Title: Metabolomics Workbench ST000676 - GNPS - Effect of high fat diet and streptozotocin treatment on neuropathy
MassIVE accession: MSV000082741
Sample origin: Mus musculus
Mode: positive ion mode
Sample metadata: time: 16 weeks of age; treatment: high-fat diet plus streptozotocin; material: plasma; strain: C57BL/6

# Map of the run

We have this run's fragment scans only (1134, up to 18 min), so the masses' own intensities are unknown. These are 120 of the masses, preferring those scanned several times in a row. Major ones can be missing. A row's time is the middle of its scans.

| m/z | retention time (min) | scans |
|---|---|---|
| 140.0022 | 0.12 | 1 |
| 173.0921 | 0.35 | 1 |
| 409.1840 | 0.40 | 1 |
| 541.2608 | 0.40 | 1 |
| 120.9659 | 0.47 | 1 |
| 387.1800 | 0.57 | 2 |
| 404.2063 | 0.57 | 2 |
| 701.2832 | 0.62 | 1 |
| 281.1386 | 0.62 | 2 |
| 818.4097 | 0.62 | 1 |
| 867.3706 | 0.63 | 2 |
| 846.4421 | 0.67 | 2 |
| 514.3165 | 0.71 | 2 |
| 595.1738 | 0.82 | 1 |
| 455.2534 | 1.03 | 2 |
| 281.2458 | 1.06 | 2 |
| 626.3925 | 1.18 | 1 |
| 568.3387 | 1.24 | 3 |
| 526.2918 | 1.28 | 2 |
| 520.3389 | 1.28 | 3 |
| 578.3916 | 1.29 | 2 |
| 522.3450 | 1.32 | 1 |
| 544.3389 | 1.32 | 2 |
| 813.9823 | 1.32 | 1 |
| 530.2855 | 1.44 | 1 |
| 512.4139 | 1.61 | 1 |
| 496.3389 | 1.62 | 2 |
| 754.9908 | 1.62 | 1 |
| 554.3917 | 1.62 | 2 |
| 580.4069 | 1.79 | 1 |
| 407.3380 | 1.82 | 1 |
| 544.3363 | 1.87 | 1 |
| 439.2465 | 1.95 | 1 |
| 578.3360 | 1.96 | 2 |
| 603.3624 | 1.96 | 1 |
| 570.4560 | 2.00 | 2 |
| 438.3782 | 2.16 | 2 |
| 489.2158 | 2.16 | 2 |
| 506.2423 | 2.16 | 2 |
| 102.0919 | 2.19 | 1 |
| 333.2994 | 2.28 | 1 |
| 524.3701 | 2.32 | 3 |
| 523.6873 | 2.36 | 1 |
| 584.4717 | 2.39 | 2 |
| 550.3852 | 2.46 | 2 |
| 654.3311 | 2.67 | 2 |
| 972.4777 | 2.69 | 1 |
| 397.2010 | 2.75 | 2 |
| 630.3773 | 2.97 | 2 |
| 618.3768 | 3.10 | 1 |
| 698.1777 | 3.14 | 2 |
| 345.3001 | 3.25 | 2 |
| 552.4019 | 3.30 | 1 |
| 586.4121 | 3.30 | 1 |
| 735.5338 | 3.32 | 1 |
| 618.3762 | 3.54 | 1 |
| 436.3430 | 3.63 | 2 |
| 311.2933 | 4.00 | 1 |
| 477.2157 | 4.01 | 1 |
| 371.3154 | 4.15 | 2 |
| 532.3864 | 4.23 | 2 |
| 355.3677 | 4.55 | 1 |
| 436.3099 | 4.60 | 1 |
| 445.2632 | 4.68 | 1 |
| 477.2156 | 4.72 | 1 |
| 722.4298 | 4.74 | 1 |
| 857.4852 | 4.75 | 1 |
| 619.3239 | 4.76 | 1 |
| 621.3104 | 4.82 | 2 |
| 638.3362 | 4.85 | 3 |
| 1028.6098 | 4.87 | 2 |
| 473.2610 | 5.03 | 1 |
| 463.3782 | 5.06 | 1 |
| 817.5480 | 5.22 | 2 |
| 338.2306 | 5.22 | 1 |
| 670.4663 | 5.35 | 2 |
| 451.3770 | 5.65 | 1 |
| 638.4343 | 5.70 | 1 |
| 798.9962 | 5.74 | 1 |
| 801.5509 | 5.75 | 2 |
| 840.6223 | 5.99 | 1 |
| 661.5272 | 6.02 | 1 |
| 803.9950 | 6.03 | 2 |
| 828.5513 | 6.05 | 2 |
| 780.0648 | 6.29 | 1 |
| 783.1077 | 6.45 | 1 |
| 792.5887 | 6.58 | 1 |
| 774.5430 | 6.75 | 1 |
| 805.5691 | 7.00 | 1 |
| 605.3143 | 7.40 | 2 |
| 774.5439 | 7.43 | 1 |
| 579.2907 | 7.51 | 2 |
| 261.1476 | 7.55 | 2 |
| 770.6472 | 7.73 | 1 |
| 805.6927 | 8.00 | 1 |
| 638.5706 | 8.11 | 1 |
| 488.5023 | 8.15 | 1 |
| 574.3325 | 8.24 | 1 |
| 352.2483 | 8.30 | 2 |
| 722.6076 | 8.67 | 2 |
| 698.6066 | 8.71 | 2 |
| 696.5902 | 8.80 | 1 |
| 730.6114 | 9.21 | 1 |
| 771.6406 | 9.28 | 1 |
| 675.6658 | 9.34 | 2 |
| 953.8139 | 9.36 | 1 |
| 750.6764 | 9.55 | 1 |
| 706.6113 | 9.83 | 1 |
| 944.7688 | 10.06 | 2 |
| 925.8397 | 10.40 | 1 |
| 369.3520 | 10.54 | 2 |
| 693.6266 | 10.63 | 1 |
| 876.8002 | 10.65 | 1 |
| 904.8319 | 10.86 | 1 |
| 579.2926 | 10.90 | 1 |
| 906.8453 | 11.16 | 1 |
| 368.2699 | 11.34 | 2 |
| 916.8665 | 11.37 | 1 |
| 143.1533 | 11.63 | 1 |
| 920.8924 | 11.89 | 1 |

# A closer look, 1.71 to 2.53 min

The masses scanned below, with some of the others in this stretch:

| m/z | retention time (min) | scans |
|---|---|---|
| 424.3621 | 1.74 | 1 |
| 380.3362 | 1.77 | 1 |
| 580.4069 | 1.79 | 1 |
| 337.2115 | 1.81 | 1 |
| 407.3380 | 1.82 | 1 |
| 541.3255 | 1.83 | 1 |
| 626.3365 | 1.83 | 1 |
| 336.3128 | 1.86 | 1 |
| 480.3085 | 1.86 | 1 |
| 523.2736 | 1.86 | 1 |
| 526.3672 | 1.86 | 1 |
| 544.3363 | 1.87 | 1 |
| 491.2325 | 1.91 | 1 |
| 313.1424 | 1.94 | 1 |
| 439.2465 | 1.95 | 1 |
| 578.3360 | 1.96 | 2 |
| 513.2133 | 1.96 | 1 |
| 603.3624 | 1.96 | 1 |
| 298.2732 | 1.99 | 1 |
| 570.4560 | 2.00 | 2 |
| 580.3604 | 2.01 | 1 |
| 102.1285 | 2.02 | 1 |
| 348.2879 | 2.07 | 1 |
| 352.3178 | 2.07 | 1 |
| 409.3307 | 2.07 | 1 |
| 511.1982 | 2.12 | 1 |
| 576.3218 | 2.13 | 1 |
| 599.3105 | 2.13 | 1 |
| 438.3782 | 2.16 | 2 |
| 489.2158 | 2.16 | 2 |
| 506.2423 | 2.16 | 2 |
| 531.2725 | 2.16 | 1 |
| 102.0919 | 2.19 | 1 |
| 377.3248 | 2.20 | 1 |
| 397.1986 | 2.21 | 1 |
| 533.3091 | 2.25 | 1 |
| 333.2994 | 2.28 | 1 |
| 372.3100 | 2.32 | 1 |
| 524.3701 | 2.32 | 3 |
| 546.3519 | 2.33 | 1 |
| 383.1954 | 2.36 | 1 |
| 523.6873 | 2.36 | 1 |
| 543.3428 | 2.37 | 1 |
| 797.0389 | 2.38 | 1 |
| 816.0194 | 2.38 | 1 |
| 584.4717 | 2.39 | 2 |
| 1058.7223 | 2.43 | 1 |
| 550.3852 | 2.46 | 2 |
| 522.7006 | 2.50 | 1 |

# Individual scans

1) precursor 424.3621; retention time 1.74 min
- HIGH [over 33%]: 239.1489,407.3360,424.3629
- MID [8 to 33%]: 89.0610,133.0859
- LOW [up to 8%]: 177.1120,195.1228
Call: [M+NH4]+ of C22H46O6; probably Laureth-5, CCCCCCCCCCCCOCCOCCOCCOCCOCCO or a near isomer. Likely class: Organooxygen compounds.
Peaks:
424.3629 precursor
407.3360 C22H47O6+ loss of NH3
239.1489 C10H23O6+

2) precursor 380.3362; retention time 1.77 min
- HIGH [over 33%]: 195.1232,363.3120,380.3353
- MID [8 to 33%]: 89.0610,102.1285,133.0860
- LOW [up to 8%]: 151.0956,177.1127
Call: [M+NH4]+ of C20H42O5; probably 3,6,9,12-Tetraoxatetracosan-1-ol, CCCCCCCCCCCCOCCOCCOCCOCCO or a near isomer. Likely class: Organooxygen compounds.
Peaks:
380.3353 precursor
363.3120 C20H43O5+ loss of NH3
195.1232 C8H19O5+
151.0956 C6H15O4+

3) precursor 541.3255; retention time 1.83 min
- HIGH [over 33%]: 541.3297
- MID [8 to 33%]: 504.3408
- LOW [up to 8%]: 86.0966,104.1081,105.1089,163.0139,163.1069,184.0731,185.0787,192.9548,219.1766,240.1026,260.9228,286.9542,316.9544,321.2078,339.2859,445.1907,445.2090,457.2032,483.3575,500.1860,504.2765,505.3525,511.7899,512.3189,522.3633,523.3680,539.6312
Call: Small ions: 163.1069 C6H15N2O3+, 104.1081 C5H14NO+, 86.0966 C5H12N+. Commonly read as 104.1081 (choline), though other structures fit.

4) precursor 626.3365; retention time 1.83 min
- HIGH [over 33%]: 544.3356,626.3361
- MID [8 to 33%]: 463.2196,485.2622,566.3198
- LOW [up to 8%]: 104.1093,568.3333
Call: Tentative formulas, best first: C28H52NO14+ 0.35.

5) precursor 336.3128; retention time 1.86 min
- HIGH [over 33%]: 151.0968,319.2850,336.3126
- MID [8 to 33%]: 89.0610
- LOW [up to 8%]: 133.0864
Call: Precursor loses NH3 to 319.2850. Small ions: 133.0864 C6H13O3+.

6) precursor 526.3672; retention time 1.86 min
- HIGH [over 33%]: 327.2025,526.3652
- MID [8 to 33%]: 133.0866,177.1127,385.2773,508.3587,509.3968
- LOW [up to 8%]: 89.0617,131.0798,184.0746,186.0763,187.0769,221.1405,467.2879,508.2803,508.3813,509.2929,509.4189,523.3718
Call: Precursor loses H2O to 508.3587. Small ions: 133.0866 C6H13O3+. Commonly read as 133.0866 (polyethylene glycol unit), though other structures fit. Tentative formulas, best first: C27H53NNaO7+ 0.13.

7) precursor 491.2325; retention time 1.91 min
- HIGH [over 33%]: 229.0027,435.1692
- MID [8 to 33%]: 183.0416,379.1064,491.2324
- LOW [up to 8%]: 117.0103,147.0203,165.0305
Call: Tentative composition C23H41O7P2+. Likely class: Benzene and substituted derivatives.
Peaks:
491.2324 precursor
435.1692 C19H33O7P2+ loss of C4H8
379.1064 C15H25O7P2+
229.0027 C5H11O6P2+
165.0305 C5H10O4P+

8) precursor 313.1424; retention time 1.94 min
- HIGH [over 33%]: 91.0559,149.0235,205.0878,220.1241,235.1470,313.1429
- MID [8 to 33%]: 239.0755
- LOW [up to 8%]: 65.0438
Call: Tentative composition C19H21O4+. This spectrum alone may not be enough to confirm it.
Peaks:
313.1429 precursor
235.1470 C18H19+ loss of CH2O4
220.1241 C17H16+•
149.0235 C8H5O3+
Ranked candidates for C19H20O4 [M+H]+:
Benzyl butyl phthalate, CCCCOC(=O)c1ccccc1C(=O)OCc1ccccc1 0.56
other 0.44

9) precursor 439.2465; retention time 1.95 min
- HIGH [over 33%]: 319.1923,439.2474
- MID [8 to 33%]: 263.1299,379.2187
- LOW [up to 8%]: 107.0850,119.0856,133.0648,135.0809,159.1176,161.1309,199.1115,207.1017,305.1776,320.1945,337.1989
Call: Small ions: 159.1176 C12H15+, 135.0809 C9H11O+.

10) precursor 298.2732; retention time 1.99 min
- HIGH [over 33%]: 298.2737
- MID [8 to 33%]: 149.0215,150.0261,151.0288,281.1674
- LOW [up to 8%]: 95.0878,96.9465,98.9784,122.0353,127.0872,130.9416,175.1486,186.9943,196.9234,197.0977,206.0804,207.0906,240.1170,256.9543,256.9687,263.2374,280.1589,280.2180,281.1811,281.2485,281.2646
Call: Tentative composition C18H36NO2+. This spectrum alone may not be enough to confirm it.

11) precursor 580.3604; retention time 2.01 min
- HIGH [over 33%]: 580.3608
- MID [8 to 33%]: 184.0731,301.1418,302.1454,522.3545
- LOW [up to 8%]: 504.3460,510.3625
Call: Tentative formulas, best first: C28H55NO9P+ 0.51. The first would be C28H54NO9P as [M+H]+. Under C28H55NO9P+: assigned ions: 522.3545 C26H53NO7P+, 504.3460 C26H51NO6P+, 184.0731 C5H15NO4P+.

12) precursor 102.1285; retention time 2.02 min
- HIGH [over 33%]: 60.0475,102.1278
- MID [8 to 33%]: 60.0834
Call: Tentative composition C6H16N+.

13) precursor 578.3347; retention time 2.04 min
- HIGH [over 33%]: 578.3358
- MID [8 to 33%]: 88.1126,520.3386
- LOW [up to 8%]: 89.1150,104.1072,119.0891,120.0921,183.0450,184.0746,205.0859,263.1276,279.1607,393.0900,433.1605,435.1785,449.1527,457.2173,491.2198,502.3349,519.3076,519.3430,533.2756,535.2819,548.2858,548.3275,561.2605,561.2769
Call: Precursor loses C2H7N to 533.2756. Small ions: 104.1072 C5H14NO+, 88.1126 C5H14N+.

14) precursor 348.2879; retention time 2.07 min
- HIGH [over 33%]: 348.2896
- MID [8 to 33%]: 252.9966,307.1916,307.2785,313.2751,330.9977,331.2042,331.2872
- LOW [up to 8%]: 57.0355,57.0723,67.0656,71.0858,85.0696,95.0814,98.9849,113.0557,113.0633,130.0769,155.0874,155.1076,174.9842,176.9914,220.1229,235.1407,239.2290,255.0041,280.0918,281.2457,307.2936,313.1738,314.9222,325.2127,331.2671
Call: Small ions: 155.1076 C9H15O2+, 71.0858 C5H11+.

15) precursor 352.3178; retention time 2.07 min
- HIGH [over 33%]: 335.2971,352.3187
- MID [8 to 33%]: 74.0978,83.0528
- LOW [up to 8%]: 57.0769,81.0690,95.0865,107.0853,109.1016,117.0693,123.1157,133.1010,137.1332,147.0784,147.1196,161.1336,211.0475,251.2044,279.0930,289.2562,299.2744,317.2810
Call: Small ions: 137.1332 C10H17+, 109.1016 C8H13+, 95.0865 C7H11+.

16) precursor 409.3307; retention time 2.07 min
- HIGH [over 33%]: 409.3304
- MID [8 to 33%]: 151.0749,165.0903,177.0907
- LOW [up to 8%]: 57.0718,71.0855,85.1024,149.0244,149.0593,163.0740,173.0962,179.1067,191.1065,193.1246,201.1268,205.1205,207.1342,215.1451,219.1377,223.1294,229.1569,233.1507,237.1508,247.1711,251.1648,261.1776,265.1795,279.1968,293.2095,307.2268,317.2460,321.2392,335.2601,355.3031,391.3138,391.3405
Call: Tentative formulas, best first: C25H45O4+ 0.59. The first would be C25H44O4 as [M+H]+. Under C25H45O4+: peaks explained: 335.2601 C21H35O3+, 307.2268 C19H31O3+, 293.2095 C18H29O3+, 279.1968 C17H27O3+, 265.1795 C16H25O3+, 251.1648 C15H23O3+, 219.1377 C14H19O2+, 201.1268 C14H17O+, 191.1065 C12H15O2+, 179.1067 C11H15O2+, 177.0907 C11H13O2+, 173.0962 C12H13O+, 165.0903 C10H13O2+, 151.0749 C9H11O2+, 149.0593 C9H9O2+, 71.0855 C5H11+.

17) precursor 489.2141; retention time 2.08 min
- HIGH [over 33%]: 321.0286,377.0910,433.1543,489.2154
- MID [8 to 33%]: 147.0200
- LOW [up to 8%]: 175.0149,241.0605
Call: Tentative composition C23H39O7P2+. Another ion of the same compound would help confirm this.
Peaks:
489.2154 precursor
433.1543 C19H31O7P2+ loss of C4H8
377.0910 C15H23O7P2+
321.0286 C11H15O7P2+
147.0200 C5H8O3P+

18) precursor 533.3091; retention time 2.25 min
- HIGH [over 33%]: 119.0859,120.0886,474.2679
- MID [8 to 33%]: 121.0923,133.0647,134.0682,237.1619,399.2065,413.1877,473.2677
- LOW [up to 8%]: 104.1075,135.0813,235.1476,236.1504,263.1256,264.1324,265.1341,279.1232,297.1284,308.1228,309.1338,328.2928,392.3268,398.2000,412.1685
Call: Small ions: 119.0859 C9H11+, 104.1075 C5H14NO+.

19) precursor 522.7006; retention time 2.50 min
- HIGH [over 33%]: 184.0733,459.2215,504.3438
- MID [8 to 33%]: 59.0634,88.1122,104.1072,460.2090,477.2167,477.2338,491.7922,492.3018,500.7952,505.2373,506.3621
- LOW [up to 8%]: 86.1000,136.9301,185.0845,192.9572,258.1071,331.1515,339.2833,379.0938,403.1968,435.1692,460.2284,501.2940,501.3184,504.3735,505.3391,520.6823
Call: Small ions: 104.1072 C5H14NO+, 88.1122 C5H14N+. Commonly read as 104.1072 (choline), though other structures fit.

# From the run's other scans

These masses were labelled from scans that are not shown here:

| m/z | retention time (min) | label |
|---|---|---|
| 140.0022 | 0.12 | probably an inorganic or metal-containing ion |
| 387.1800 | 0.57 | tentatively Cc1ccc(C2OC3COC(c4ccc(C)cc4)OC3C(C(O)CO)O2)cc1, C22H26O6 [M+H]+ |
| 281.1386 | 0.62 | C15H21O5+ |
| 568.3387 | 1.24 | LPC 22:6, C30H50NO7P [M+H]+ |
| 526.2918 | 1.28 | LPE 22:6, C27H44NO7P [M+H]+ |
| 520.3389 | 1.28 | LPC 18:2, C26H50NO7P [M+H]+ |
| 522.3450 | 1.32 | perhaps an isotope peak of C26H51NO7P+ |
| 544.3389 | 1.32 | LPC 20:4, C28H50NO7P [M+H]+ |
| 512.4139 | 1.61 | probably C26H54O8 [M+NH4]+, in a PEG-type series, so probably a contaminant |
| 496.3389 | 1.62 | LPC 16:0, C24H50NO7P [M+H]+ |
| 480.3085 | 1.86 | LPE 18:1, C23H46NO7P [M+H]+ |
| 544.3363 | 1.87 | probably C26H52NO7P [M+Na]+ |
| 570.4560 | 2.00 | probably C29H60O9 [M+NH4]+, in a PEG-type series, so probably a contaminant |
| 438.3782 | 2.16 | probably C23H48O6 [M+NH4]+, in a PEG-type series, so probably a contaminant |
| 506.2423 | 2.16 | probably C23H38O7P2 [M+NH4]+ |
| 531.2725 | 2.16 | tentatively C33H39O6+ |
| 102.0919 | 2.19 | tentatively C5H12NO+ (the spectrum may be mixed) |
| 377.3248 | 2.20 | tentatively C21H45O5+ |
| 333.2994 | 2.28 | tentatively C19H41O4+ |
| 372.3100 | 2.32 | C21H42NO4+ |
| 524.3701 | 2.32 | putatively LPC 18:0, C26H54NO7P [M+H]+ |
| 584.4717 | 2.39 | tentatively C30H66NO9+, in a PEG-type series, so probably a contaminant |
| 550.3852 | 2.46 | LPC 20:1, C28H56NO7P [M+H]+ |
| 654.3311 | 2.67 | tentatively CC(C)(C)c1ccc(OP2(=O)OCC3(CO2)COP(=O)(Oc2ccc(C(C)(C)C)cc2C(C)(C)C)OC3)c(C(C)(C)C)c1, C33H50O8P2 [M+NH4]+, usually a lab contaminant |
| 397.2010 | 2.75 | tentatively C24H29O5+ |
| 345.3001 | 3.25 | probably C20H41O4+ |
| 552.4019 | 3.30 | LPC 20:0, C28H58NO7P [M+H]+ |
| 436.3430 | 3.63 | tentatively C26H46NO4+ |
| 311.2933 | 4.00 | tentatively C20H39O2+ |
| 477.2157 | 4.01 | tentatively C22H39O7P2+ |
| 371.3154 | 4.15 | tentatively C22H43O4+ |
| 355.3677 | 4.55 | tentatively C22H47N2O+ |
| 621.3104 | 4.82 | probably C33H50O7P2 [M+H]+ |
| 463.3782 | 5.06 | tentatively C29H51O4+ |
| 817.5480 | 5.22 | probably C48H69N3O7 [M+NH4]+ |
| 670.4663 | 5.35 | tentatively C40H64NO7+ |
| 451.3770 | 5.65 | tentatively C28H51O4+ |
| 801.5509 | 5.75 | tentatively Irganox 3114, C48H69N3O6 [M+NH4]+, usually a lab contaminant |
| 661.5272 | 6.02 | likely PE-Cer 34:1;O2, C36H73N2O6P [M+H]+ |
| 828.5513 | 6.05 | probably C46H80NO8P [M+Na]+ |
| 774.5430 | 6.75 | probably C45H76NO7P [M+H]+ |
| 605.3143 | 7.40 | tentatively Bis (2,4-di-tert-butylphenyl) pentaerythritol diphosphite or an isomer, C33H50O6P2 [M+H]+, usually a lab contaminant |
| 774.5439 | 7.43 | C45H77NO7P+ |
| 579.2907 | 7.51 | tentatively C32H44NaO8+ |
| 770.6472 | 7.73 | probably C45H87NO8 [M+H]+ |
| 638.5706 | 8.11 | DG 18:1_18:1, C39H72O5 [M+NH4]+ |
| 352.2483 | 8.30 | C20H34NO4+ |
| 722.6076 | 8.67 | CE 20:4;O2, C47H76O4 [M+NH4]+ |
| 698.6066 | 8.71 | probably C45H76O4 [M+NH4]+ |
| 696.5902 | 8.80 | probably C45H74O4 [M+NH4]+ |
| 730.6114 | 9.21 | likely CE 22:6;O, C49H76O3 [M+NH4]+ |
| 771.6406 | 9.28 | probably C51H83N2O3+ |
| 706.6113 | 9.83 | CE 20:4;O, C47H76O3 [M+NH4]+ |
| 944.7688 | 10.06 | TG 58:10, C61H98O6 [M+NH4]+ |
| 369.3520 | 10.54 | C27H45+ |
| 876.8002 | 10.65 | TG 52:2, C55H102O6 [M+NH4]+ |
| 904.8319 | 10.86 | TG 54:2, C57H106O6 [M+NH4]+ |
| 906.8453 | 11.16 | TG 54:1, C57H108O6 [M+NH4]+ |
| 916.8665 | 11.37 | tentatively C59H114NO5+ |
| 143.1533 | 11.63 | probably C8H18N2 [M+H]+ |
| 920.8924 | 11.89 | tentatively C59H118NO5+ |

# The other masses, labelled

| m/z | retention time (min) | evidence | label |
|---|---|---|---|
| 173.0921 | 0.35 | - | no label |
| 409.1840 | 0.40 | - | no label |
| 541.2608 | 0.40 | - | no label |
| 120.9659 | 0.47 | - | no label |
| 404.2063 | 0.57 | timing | probably [M+NH4]+ of the molecule that gives 387.1800 (C22H26O6) |
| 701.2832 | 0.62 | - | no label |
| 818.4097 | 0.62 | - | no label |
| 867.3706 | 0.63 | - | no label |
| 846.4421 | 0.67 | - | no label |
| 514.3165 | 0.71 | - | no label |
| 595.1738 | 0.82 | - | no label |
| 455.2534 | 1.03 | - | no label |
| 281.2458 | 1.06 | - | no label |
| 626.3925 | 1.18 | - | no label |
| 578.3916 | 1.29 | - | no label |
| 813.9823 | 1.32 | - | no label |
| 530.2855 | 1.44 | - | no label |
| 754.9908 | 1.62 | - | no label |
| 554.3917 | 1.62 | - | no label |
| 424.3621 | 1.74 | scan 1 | likely Laureth-5 or an isomer, C22H46O6 [M+NH4]+, usually a lab contaminant |
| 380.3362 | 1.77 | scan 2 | likely 3,6,9,12-Tetraoxatetracosan-1-ol or an isomer, C20H42O5 [M+NH4]+, usually a lab contaminant |
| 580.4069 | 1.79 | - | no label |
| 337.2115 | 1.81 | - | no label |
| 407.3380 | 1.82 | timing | probably [M+H]+ of the molecule that gives 424.3621 (likely Laureth-5 or an isomer), usually a lab contaminant |
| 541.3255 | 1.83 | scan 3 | no label |
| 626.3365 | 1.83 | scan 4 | no label |
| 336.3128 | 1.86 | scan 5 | no label |
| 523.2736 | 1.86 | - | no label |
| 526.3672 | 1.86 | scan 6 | no label |
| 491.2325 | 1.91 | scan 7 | tentatively C23H41O7P2+ |
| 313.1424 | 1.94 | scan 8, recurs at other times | tentatively C19H21O4+ (perhaps background, or a peak's tail) |
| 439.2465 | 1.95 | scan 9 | no label |
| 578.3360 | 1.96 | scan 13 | no label |
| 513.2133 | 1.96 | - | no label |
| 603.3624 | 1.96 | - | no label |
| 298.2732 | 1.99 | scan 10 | tentatively C18H36NO2+ |
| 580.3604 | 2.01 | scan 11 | no label |
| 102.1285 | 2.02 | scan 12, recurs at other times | tentatively C6H16N+ (perhaps background, or a peak's tail) |
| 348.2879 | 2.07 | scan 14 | no label |
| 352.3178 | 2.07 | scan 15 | no label |
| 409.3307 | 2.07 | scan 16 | no label |
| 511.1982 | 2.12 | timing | probably [M+Na]+ of the molecule that gives 506.2423 (C23H38O7P2) |
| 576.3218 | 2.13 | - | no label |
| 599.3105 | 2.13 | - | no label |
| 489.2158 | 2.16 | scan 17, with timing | probably [M+H]+ of the molecule that gives 506.2423 (C23H38O7P2) |
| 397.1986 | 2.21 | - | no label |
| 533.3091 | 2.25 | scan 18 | no label |
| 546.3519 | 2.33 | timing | probably [M+Na]+ of the molecule that gives 524.3701 (putatively LPC 18:0) |
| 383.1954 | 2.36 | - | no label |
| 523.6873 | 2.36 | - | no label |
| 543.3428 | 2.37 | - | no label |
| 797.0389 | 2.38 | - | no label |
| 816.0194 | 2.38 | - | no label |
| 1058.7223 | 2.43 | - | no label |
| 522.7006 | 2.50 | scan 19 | no label |
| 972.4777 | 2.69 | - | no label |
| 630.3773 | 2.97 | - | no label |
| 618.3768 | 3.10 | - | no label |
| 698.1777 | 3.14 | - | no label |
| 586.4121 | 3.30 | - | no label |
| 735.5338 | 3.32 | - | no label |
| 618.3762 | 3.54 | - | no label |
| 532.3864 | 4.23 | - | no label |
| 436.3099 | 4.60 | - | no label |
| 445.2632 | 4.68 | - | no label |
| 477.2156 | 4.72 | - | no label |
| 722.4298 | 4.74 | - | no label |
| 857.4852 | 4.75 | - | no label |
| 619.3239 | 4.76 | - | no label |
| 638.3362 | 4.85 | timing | probably [M+NH4]+ of the molecule that gives 621.3104 (C33H50O7P2) |
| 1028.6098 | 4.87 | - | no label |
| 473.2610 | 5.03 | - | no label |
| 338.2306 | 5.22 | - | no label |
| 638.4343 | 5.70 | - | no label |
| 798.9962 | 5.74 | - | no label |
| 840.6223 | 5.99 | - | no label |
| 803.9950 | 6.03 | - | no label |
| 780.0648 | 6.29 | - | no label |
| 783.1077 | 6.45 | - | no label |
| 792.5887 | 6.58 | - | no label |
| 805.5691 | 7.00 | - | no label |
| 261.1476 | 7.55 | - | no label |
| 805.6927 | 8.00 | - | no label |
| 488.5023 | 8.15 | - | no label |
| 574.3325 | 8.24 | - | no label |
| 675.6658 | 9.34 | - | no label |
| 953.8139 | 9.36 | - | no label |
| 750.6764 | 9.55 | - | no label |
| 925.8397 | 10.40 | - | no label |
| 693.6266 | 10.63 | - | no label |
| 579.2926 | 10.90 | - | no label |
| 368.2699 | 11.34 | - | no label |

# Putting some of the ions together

- At 0.57 min, 2 masses probably come from one molecule, tentatively Cc1ccc(C2OC3COC(c4ccc(C)cc4)OC3C(C(O)CO)O2)cc1 (C22H26O6): 387.1800 [M+H]+ and 404.2063 [M+NH4]+.
- At 1.74 min, 2 masses probably come from one molecule, likely Laureth-5 or an isomer (C22H46O6), usually a lab contaminant: 424.3621 [M+NH4]+ and 407.3380 [M+H]+.
- At 2.16 min, 3 masses probably come from one molecule, C23H38O7P2: 506.2423 [M+NH4]+, 489.2158 [M+H]+ and 511.1982 [M+Na]+.
- At 2.32 min, 2 masses probably come from one molecule, putatively LPC 18:0 (C26H54NO7P): 524.3701 [M+H]+ and 546.3519 [M+Na]+.
- At 4.82 min, 2 masses probably come from one molecule, C33H50O7P2: 621.3104 [M+H]+ and 638.3362 [M+NH4]+.